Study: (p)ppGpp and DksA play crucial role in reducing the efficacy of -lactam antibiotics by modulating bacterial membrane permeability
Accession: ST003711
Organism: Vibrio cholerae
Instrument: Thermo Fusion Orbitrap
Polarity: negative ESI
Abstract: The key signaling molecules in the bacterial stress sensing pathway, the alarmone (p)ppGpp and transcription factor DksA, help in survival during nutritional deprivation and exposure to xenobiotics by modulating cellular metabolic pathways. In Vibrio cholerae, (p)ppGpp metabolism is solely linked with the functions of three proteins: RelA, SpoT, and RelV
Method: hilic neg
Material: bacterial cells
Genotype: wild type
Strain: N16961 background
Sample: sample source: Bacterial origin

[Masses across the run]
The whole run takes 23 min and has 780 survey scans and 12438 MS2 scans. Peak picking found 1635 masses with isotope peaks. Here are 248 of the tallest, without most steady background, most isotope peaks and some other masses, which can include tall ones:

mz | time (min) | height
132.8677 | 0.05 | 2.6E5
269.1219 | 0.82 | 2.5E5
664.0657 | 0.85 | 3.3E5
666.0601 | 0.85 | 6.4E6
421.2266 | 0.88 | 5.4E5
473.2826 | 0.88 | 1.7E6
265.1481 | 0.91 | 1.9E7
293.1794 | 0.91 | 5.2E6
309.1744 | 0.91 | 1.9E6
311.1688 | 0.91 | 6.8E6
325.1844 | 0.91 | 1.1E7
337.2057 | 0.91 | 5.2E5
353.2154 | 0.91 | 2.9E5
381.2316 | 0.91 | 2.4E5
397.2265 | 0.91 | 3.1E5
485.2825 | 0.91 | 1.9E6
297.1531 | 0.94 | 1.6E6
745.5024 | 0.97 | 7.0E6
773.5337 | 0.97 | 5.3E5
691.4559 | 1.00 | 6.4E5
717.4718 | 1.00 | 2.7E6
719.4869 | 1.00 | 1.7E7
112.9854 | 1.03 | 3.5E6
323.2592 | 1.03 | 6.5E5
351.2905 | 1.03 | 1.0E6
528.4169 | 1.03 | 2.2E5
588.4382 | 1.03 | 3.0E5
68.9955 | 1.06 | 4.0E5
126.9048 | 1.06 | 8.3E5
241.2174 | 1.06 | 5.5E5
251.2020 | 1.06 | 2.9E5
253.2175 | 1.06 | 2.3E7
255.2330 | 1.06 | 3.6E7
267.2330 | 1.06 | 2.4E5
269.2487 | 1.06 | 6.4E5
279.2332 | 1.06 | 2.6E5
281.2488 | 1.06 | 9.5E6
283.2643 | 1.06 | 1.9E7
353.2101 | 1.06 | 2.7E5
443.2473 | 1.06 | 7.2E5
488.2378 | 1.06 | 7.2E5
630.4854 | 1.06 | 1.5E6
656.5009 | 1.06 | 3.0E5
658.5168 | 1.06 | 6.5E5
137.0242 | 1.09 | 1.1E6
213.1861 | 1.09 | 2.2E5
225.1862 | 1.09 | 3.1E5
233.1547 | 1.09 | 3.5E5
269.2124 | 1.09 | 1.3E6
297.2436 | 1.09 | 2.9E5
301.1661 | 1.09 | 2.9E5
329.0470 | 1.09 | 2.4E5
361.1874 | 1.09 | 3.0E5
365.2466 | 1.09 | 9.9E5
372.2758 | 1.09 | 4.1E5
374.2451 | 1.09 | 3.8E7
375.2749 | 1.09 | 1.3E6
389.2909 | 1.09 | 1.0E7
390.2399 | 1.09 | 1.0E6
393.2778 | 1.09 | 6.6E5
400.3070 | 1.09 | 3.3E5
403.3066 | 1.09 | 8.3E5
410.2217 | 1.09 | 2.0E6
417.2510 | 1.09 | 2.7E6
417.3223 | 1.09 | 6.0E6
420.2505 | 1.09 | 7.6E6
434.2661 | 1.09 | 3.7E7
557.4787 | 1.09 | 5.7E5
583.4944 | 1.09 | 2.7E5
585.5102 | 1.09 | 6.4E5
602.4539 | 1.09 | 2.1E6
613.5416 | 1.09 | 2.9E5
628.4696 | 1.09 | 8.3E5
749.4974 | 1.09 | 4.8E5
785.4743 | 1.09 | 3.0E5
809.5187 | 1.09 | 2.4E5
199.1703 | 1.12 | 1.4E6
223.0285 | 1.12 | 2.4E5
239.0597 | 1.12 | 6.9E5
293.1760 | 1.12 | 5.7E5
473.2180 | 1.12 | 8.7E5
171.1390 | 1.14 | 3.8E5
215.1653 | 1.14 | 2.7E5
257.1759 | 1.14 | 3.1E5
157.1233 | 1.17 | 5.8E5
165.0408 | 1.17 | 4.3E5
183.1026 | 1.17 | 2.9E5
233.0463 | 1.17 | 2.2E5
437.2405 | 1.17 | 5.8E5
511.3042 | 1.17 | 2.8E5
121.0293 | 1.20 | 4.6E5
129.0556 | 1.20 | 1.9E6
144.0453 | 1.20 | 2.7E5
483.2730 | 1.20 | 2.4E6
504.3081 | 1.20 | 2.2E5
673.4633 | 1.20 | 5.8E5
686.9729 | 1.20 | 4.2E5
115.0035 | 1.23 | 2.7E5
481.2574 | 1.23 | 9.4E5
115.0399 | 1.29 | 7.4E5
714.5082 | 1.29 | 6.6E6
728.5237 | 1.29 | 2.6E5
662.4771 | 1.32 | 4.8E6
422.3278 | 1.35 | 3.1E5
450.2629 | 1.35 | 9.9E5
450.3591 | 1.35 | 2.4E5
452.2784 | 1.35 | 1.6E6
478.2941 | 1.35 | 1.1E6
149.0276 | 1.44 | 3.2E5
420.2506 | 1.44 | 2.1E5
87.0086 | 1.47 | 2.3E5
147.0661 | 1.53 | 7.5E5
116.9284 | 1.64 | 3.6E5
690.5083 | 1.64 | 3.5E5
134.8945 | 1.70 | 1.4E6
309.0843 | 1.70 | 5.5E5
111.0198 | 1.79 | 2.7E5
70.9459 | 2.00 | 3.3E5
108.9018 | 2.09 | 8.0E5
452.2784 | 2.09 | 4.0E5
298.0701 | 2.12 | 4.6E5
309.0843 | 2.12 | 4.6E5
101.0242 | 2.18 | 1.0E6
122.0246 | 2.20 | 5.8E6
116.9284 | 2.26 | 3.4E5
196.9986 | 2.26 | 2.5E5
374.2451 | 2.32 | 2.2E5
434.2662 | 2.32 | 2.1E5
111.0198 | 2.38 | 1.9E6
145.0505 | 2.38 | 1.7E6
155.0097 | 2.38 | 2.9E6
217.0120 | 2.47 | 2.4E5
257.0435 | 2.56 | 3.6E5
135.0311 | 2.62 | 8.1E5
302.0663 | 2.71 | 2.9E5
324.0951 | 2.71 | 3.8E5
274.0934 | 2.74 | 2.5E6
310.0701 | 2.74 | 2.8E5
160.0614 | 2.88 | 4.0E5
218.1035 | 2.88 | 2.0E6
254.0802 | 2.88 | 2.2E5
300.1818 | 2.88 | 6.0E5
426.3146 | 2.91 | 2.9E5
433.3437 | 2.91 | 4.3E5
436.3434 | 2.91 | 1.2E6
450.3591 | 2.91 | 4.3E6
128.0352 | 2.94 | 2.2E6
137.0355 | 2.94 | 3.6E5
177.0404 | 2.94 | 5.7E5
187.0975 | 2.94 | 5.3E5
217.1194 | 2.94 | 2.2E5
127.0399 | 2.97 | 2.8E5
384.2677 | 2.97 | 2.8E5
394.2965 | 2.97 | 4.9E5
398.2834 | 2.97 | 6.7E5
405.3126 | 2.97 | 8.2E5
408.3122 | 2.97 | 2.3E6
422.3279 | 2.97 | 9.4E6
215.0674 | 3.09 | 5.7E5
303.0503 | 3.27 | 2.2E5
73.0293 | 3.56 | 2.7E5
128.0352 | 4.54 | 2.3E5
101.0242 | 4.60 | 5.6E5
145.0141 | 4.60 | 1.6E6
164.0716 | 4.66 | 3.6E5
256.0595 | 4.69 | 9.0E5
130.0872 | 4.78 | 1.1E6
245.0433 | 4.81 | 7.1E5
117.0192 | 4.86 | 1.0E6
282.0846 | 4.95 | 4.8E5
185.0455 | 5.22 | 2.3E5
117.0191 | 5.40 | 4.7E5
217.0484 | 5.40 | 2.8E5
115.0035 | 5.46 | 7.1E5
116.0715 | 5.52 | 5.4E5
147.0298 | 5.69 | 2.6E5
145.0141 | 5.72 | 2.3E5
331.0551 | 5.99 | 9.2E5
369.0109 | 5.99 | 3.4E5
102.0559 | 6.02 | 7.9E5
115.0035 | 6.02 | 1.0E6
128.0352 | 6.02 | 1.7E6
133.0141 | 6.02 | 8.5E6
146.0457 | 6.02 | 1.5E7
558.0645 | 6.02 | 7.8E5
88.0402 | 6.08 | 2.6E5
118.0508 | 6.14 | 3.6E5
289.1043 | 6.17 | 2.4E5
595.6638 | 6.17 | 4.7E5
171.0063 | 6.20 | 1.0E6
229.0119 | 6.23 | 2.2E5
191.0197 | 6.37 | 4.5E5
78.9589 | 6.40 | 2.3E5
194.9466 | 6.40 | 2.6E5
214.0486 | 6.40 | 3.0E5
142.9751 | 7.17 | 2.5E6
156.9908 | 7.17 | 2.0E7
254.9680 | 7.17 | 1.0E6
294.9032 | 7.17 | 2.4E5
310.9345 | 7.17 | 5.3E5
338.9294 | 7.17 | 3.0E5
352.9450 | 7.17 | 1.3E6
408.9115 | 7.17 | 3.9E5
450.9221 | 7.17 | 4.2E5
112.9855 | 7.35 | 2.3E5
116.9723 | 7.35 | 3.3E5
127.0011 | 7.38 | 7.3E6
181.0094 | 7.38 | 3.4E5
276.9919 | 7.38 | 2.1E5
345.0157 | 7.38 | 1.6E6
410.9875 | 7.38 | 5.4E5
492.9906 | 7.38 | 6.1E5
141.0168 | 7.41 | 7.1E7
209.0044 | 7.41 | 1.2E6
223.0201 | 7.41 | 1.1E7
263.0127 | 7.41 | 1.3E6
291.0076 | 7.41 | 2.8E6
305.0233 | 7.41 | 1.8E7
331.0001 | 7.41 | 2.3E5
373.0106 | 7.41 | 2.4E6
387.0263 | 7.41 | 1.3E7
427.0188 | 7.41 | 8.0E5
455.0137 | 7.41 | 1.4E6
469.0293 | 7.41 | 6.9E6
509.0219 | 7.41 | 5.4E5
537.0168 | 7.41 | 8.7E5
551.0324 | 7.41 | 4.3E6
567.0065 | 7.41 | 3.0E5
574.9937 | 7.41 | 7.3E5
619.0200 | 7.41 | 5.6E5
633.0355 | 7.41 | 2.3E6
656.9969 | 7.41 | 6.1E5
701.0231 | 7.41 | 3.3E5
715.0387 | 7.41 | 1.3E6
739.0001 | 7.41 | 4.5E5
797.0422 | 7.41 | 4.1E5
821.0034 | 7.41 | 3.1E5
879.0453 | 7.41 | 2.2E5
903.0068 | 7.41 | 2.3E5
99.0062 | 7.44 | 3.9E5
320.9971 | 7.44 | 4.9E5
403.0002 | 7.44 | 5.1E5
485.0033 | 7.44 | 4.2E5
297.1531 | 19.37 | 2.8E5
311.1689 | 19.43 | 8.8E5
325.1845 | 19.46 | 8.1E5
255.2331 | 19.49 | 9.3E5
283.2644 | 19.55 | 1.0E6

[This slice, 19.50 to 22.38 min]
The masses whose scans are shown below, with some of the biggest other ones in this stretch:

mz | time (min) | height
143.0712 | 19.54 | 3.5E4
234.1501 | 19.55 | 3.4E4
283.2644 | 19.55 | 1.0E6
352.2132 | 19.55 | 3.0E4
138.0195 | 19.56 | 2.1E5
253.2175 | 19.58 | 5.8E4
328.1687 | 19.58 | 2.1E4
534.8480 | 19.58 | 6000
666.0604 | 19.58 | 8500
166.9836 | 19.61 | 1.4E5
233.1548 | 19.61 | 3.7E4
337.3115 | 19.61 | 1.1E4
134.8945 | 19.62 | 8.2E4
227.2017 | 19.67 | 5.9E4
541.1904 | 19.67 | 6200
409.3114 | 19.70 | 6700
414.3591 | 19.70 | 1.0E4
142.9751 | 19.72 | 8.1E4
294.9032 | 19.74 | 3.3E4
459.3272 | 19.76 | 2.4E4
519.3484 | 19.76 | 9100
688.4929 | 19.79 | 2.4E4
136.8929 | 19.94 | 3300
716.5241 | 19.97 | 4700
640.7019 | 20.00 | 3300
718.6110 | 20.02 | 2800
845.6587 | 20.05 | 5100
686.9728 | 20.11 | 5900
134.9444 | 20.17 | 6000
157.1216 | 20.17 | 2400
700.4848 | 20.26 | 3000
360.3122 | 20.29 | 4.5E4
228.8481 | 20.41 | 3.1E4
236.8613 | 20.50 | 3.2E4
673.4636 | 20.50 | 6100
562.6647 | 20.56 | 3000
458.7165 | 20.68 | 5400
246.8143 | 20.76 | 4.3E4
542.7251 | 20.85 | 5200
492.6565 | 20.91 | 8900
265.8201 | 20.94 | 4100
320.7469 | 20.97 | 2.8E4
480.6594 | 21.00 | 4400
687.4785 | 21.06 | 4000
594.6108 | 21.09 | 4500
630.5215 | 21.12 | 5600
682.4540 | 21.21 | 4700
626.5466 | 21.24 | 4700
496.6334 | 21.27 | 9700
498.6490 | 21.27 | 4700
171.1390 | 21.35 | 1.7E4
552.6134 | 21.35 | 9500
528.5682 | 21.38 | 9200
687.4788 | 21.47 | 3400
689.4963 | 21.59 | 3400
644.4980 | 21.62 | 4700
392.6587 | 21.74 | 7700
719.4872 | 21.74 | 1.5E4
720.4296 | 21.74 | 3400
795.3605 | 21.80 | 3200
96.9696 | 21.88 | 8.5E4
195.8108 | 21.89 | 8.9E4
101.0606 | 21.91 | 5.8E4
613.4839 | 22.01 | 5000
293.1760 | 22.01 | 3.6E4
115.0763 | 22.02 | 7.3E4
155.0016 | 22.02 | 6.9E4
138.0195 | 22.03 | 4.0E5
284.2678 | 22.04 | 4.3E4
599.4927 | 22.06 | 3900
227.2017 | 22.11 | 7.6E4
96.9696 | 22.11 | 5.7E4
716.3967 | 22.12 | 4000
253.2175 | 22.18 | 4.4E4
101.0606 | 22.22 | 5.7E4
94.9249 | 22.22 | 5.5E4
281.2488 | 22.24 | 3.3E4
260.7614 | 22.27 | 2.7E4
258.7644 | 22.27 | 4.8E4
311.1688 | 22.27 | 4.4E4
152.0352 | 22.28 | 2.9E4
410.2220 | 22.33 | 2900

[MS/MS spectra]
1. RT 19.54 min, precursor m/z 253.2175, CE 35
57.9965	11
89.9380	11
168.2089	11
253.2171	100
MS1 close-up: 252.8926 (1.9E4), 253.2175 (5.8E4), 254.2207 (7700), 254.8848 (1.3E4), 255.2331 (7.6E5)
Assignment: Ion formula probably C16H29O2-.

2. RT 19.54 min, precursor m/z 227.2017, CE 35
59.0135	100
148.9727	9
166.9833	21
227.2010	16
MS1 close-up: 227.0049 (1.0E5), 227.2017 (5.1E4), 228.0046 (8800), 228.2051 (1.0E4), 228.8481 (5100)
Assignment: Ion C14H27O2-, likely [M-H]- of C14H28O2; structure open. Class: Fatty Acyls.
Possible structures for C14H28O2 [M-H]- (probability): Dodecyl acetate, CCCCCCCCCCCCOC(C)=O (0.11); Myristic acid, CCCCCCCCCCCCCC(=O)O (0.10); something else (0.79)
Annotated peaks: m/z 59.0135 C2H3O2- (loss of C12H24); m/z 227.2010 C14H27O2- (precursor)

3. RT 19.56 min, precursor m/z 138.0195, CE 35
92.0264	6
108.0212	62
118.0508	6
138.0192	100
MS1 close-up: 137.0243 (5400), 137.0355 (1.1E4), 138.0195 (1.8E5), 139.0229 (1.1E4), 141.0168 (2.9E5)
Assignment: Ion C6H4NO3-, likely [M-H]- of C6H5NO3; structure open.

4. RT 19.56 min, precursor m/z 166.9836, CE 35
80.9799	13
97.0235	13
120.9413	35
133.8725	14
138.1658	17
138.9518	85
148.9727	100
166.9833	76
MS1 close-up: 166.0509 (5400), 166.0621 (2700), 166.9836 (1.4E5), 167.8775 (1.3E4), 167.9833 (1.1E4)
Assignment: Likely inorganic or metal-containing ion. A better scan would help confirm this.

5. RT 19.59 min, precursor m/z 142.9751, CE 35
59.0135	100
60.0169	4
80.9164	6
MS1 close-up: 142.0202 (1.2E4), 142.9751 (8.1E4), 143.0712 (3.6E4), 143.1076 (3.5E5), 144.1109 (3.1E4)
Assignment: Ion formula probably C2H4ClO5-. This ion alone may not settle the call. The spectrum may be mixed.

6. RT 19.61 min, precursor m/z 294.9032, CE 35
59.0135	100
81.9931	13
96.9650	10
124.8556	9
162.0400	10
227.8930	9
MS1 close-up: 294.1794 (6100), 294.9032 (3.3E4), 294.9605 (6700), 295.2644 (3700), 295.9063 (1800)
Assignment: Likely salt cluster ion: C4H6O8ClK2-. A better scan would help confirm this.

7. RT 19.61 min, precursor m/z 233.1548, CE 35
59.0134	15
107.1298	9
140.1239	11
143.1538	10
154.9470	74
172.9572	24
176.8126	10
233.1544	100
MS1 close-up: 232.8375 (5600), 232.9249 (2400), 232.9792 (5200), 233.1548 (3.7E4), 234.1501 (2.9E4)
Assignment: The ion is C15H21O2-. May be an in-source fragment. Some main peaks are unassigned, so the spectrum may be mixed.

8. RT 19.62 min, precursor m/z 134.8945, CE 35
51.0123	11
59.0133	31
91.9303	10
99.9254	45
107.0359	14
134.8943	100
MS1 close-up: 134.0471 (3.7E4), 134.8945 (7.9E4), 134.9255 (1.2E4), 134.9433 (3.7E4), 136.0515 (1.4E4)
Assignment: No confident match or formula.

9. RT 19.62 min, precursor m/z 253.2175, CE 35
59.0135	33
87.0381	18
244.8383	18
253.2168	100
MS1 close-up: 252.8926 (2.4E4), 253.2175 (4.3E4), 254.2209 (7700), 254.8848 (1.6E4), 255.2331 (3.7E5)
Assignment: Ion formula probably C16H29O2-.

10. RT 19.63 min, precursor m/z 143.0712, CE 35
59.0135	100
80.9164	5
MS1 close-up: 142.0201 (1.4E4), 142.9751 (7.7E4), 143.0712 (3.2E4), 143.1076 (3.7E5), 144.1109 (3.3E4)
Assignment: Ion formula probably C7H11O3-. The spectrum may be mixed.
Annotated peaks: m/z 59.0135 C2H3O2- (loss of C5H8O)

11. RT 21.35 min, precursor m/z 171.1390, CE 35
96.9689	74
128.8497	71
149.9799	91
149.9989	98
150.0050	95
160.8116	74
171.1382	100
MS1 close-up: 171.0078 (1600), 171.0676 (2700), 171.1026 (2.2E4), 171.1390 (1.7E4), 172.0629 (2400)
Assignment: Ion formula probably C10H19O2-. Some main peaks are unassigned, so the spectrum may be mixed. The spectrum may be mixed.

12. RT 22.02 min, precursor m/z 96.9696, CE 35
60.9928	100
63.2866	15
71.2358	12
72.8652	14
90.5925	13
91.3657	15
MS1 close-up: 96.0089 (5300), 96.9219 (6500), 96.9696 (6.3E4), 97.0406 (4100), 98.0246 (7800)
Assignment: Ion formula probably CH2ClO3-. A better scan would help confirm this.
Possible structures (probability): Carbonic acid, O=C(O)O as [M+Cl]- (0.20); chloromethanetriol, OC(O)(O)Cl as [M-H]- (0.09); something else (0.71)
Annotated peaks: m/z 60.9928 CHO3- (loss of HCl)

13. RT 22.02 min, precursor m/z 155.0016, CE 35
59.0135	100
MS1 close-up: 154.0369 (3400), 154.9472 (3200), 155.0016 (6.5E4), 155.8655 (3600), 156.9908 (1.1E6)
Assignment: Ion formula probably C3H7O5S-. The call may need more than this one scan.
Possible structures for C3H8O5S [M-H]- (probability): LLQ, O=S(=O)(O)CC(O)CO (0.45); 2,2-dihydroxypropane-1-sulfonic acid, CC(O)(O)CS(=O)(=O)O (0.03); something else (0.52)
Annotated peaks: m/z 59.0135 C2H3O2- (loss of CH4O3S)

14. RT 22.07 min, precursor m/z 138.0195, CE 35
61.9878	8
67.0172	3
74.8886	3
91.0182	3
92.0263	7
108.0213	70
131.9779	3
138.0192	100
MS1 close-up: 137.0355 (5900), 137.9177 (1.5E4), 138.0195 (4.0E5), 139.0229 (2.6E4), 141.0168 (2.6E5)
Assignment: The ion is C6H4NO3-.

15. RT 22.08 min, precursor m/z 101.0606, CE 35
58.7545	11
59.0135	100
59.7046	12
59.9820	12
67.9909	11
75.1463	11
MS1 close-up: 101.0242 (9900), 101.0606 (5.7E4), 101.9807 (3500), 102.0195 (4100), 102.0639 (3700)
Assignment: Ion formula probably C5H9O2-.
Annotated peaks: m/z 59.0135 C2H3O2- (loss of C3H6)

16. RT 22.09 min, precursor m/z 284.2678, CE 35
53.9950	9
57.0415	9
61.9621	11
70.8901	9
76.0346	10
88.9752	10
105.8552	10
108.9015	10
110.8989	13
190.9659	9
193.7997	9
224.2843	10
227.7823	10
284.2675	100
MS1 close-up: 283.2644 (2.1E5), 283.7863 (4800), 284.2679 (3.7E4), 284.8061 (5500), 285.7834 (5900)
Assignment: Ion formula probably C18H35O2-. The selected precursor is its M+1 isotope peak.

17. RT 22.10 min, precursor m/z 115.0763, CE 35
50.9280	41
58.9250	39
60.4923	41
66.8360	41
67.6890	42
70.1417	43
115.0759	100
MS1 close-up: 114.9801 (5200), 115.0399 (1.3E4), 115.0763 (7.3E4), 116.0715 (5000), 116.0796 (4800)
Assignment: Ion formula probably C6H11O2-. A better scan would help confirm this. Some main peaks are unassigned, so the spectrum may be mixed.

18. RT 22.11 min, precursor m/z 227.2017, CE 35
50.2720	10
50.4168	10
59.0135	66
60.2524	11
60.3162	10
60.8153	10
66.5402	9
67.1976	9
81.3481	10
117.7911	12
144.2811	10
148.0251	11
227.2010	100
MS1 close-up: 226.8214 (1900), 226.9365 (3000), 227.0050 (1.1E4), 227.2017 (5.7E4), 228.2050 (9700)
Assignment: The ion is C14H27O2-. A better scan would help confirm this.

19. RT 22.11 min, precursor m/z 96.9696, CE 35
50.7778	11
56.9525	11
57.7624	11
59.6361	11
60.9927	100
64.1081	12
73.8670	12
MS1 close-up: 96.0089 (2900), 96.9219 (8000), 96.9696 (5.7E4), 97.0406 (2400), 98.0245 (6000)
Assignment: Ion formula probably CH2ClO3-. A better scan would help confirm this.
Possible structures (probability): Carbonic acid, O=C(O)O as [M+Cl]- (0.20); chloromethanetriol, OC(O)(O)Cl as [M-H]- (0.09); something else (0.71)
Annotated peaks: m/z 60.9927 CHO3- (loss of HCl)

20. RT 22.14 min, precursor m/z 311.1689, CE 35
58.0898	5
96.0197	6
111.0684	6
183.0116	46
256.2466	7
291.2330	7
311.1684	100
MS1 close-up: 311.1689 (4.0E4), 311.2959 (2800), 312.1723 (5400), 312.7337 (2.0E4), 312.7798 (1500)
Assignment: Tentatively C11-LAS, CCCCCCC(CCCC)c1ccc(S(=O)(=O)O)cc1 or a related isomer (C17H28O3S, [M-H]-).
Possible structures for C17H28O3S [M-H]- (probability): C11-LAS, CCCCCCC(CCCC)c1ccc(S(=O)(=O)O)cc1 (0.10); 4-undecan-3-ylbenzenesulfonic acid, CCCCCCCCC(CC)c1ccc(S(=O)(=O)O)cc1 (0.03); something else (0.87)
Annotated peaks: m/z 183.0116 C8H7O3S- (loss of C9H20); m/z 311.1684 C17H27O3S- (precursor)

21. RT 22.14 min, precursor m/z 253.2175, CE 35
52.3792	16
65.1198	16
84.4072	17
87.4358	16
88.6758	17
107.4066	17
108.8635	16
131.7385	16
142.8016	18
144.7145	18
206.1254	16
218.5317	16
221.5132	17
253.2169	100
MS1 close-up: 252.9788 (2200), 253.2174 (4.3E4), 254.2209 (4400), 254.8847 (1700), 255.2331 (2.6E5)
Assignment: Ion formula probably C16H29O2-. A better scan would help confirm this. Some main peaks are unassigned, so the spectrum may be mixed.

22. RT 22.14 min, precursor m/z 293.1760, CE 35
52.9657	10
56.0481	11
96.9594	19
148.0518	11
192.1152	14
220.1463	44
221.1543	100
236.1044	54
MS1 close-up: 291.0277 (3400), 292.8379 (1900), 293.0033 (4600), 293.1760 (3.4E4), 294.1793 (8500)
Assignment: Formula candidates: C17H25O4-, score 0.89. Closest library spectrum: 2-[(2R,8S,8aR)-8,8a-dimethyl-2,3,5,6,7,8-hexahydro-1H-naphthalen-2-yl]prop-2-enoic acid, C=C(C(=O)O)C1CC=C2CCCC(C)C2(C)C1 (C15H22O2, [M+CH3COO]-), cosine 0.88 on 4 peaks; too weak to name it.

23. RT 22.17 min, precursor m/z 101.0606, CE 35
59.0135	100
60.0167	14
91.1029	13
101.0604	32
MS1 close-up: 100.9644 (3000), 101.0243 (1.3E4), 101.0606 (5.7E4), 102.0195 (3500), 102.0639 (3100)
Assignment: Ion formula probably C5H9O2-.
Annotated peaks: m/z 59.0135 C2H3O2- (loss of C3H6); m/z 101.0604 C5H9O2- (precursor)

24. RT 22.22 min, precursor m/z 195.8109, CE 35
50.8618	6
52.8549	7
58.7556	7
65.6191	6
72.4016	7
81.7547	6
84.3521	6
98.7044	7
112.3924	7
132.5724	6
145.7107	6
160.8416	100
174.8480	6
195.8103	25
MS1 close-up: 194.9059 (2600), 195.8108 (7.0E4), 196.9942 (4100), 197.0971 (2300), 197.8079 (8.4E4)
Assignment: Likely inorganic or metal-containing ion. A better scan would help confirm this.

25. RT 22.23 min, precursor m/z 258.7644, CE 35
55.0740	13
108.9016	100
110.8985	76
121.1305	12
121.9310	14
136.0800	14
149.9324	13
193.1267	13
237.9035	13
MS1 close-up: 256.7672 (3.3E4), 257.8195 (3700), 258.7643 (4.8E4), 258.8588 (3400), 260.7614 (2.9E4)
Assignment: Likely inorganic or metal-containing ion.

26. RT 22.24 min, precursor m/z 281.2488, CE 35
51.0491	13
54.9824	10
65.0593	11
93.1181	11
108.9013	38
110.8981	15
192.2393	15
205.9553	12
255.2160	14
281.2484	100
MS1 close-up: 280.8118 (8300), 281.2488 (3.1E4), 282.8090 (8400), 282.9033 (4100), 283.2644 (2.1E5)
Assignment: Ion formula probably C18H33O2-. Some main peaks are unassigned, so the spectrum may be mixed.

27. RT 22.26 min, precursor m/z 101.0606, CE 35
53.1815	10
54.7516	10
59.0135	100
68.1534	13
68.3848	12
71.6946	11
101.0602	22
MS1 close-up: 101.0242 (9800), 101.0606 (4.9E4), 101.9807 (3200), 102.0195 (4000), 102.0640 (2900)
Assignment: Ion C5H9O2-, likely [M-H]- of C5H10O2; structure open. A better scan would help confirm this.
Possible structures for C5H10O2 [M-H]- (probability): Propyl acetate, CCCOC(C)=O (0.17); Isopropyl acetate, CC(=O)OC(C)C (0.06); Methyl butyrate, CCCC(=O)OC (0.04); something else (0.73)
Annotated peaks: m/z 59.0135 C2H3O2- (loss of C3H6); m/z 101.0602 C5H9O2- (precursor)

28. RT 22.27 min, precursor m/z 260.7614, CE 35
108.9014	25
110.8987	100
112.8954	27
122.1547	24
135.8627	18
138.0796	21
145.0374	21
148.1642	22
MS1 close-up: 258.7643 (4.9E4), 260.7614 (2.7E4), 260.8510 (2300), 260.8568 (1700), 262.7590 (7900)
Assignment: Likely inorganic or metal-containing ion. A better scan would help confirm this.

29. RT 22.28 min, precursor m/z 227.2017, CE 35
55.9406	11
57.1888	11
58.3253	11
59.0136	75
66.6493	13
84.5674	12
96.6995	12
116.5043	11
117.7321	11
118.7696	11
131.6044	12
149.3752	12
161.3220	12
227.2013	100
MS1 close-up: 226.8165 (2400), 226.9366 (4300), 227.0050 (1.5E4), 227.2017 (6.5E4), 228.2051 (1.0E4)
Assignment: The ion is C14H27O2-. A better scan would help confirm this. Some main peaks are unassigned, so the spectrum may be mixed.

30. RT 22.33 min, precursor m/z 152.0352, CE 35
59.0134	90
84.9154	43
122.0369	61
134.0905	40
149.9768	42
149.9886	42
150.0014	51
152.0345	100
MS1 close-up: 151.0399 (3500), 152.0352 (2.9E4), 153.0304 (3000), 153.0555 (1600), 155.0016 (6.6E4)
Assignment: Ion C7H6NO3-, likely [M-H]- of C7H7NO3; structure open.

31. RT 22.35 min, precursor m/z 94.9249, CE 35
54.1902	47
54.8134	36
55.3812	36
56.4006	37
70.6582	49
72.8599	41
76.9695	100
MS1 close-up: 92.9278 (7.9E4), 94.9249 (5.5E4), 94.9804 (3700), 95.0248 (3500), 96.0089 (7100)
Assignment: Likely inorganic or metal-containing ion. A better scan would help confirm this.

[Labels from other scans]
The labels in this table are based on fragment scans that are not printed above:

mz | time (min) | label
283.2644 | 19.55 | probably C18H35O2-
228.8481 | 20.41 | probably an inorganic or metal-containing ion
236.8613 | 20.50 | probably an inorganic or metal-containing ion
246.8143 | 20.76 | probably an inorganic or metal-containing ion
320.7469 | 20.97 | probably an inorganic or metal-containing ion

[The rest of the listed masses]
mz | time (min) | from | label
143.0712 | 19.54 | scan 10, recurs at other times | tentatively C7H11O3- (the spectrum may be mixed) (perhaps background, or a peak's tail)
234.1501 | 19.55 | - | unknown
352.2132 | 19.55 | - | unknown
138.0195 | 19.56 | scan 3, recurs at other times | probably C6H5NO3 [M-H]- (perhaps background, or a peak's tail)
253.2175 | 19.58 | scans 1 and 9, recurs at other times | tentatively C16H29O2- (perhaps background, or a peak's tail)
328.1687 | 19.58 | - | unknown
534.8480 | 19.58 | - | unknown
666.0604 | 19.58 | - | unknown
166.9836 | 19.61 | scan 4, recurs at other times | probably an inorganic or metal-containing ion (perhaps background, or a peak's tail)
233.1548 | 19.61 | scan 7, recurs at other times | probably C15H21O2- (the spectrum may be mixed) (perhaps background, or a peak's tail)
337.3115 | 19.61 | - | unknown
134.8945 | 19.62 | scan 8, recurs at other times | unknown (perhaps background, or a peak's tail)
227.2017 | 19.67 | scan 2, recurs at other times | probably C14H28O2 [M-H]- (perhaps background, or a peak's tail)
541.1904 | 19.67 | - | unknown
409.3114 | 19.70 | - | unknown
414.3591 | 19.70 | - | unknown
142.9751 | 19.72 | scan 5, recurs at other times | tentatively C2H4ClO5- (the spectrum may be mixed) (perhaps background, or a peak's tail)
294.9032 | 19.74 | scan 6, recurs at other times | probably a salt cluster ion (perhaps background, or a peak's tail)
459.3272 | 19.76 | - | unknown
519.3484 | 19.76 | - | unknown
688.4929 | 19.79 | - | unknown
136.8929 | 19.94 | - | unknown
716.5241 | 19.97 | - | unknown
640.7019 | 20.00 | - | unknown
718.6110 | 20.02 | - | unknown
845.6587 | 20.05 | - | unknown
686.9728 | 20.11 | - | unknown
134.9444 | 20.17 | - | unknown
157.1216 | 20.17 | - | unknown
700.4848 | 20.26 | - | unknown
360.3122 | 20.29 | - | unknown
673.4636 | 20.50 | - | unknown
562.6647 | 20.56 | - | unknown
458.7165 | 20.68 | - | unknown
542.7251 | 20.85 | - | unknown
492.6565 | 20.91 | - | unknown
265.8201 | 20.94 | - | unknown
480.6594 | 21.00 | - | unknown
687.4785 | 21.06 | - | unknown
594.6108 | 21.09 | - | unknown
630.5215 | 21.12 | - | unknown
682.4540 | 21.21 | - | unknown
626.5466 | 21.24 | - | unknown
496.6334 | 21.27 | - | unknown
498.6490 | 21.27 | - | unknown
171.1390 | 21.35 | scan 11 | tentatively C10H19O2- (the spectrum may be mixed)
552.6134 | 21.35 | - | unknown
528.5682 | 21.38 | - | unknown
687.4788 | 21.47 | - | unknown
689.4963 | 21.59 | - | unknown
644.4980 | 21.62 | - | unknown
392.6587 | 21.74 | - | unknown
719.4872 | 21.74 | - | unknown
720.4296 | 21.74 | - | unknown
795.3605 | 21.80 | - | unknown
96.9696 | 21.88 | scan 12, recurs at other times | tentatively CH2ClO3- (perhaps background, or a peak's tail)
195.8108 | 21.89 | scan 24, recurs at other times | probably an inorganic or metal-containing ion (perhaps background, or a peak's tail)
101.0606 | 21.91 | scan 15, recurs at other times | tentatively C5H9O2- (perhaps background, or a peak's tail)
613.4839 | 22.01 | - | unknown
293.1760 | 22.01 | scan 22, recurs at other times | unknown (perhaps background, or a peak's tail)
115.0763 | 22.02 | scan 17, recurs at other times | tentatively C6H11O2- (the spectrum may be mixed) (perhaps background, or a peak's tail)
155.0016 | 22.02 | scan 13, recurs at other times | tentatively C3H7O5S- (perhaps background, or a peak's tail)
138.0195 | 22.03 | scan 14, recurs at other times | probably C6H4NO3- (perhaps background, or a peak's tail)
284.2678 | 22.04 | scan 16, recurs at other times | perhaps an isotope peak of C18H35O2- (perhaps background, or a peak's tail)
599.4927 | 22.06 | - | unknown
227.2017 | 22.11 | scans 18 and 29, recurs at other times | probably C14H27O2- (perhaps background, or a peak's tail)
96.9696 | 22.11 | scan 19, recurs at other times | tentatively CH2ClO3- (perhaps background, or a peak's tail)
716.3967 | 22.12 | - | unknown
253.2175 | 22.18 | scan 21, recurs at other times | tentatively C16H29O2- (the spectrum may be mixed) (perhaps background, or a peak's tail)
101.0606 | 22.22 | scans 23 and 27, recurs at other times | probably C5H10O2 [M-H]- (perhaps background, or a peak's tail)
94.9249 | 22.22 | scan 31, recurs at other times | probably an inorganic or metal-containing ion (perhaps background, or a peak's tail)
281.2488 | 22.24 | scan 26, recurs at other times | tentatively C18H33O2- (the spectrum may be mixed) (perhaps background, or a peak's tail)
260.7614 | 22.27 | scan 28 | probably an inorganic or metal-containing ion
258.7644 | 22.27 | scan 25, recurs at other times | probably an inorganic or metal-containing ion (perhaps background, or a peak's tail)
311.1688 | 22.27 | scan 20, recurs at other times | tentatively C11-LAS or an isomer, C17H28O3S [M-H]-, usually a lab contaminant (perhaps background, or a peak's tail)
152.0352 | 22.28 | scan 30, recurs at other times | probably C7H7NO3 [M-H]- (perhaps background, or a peak's tail)
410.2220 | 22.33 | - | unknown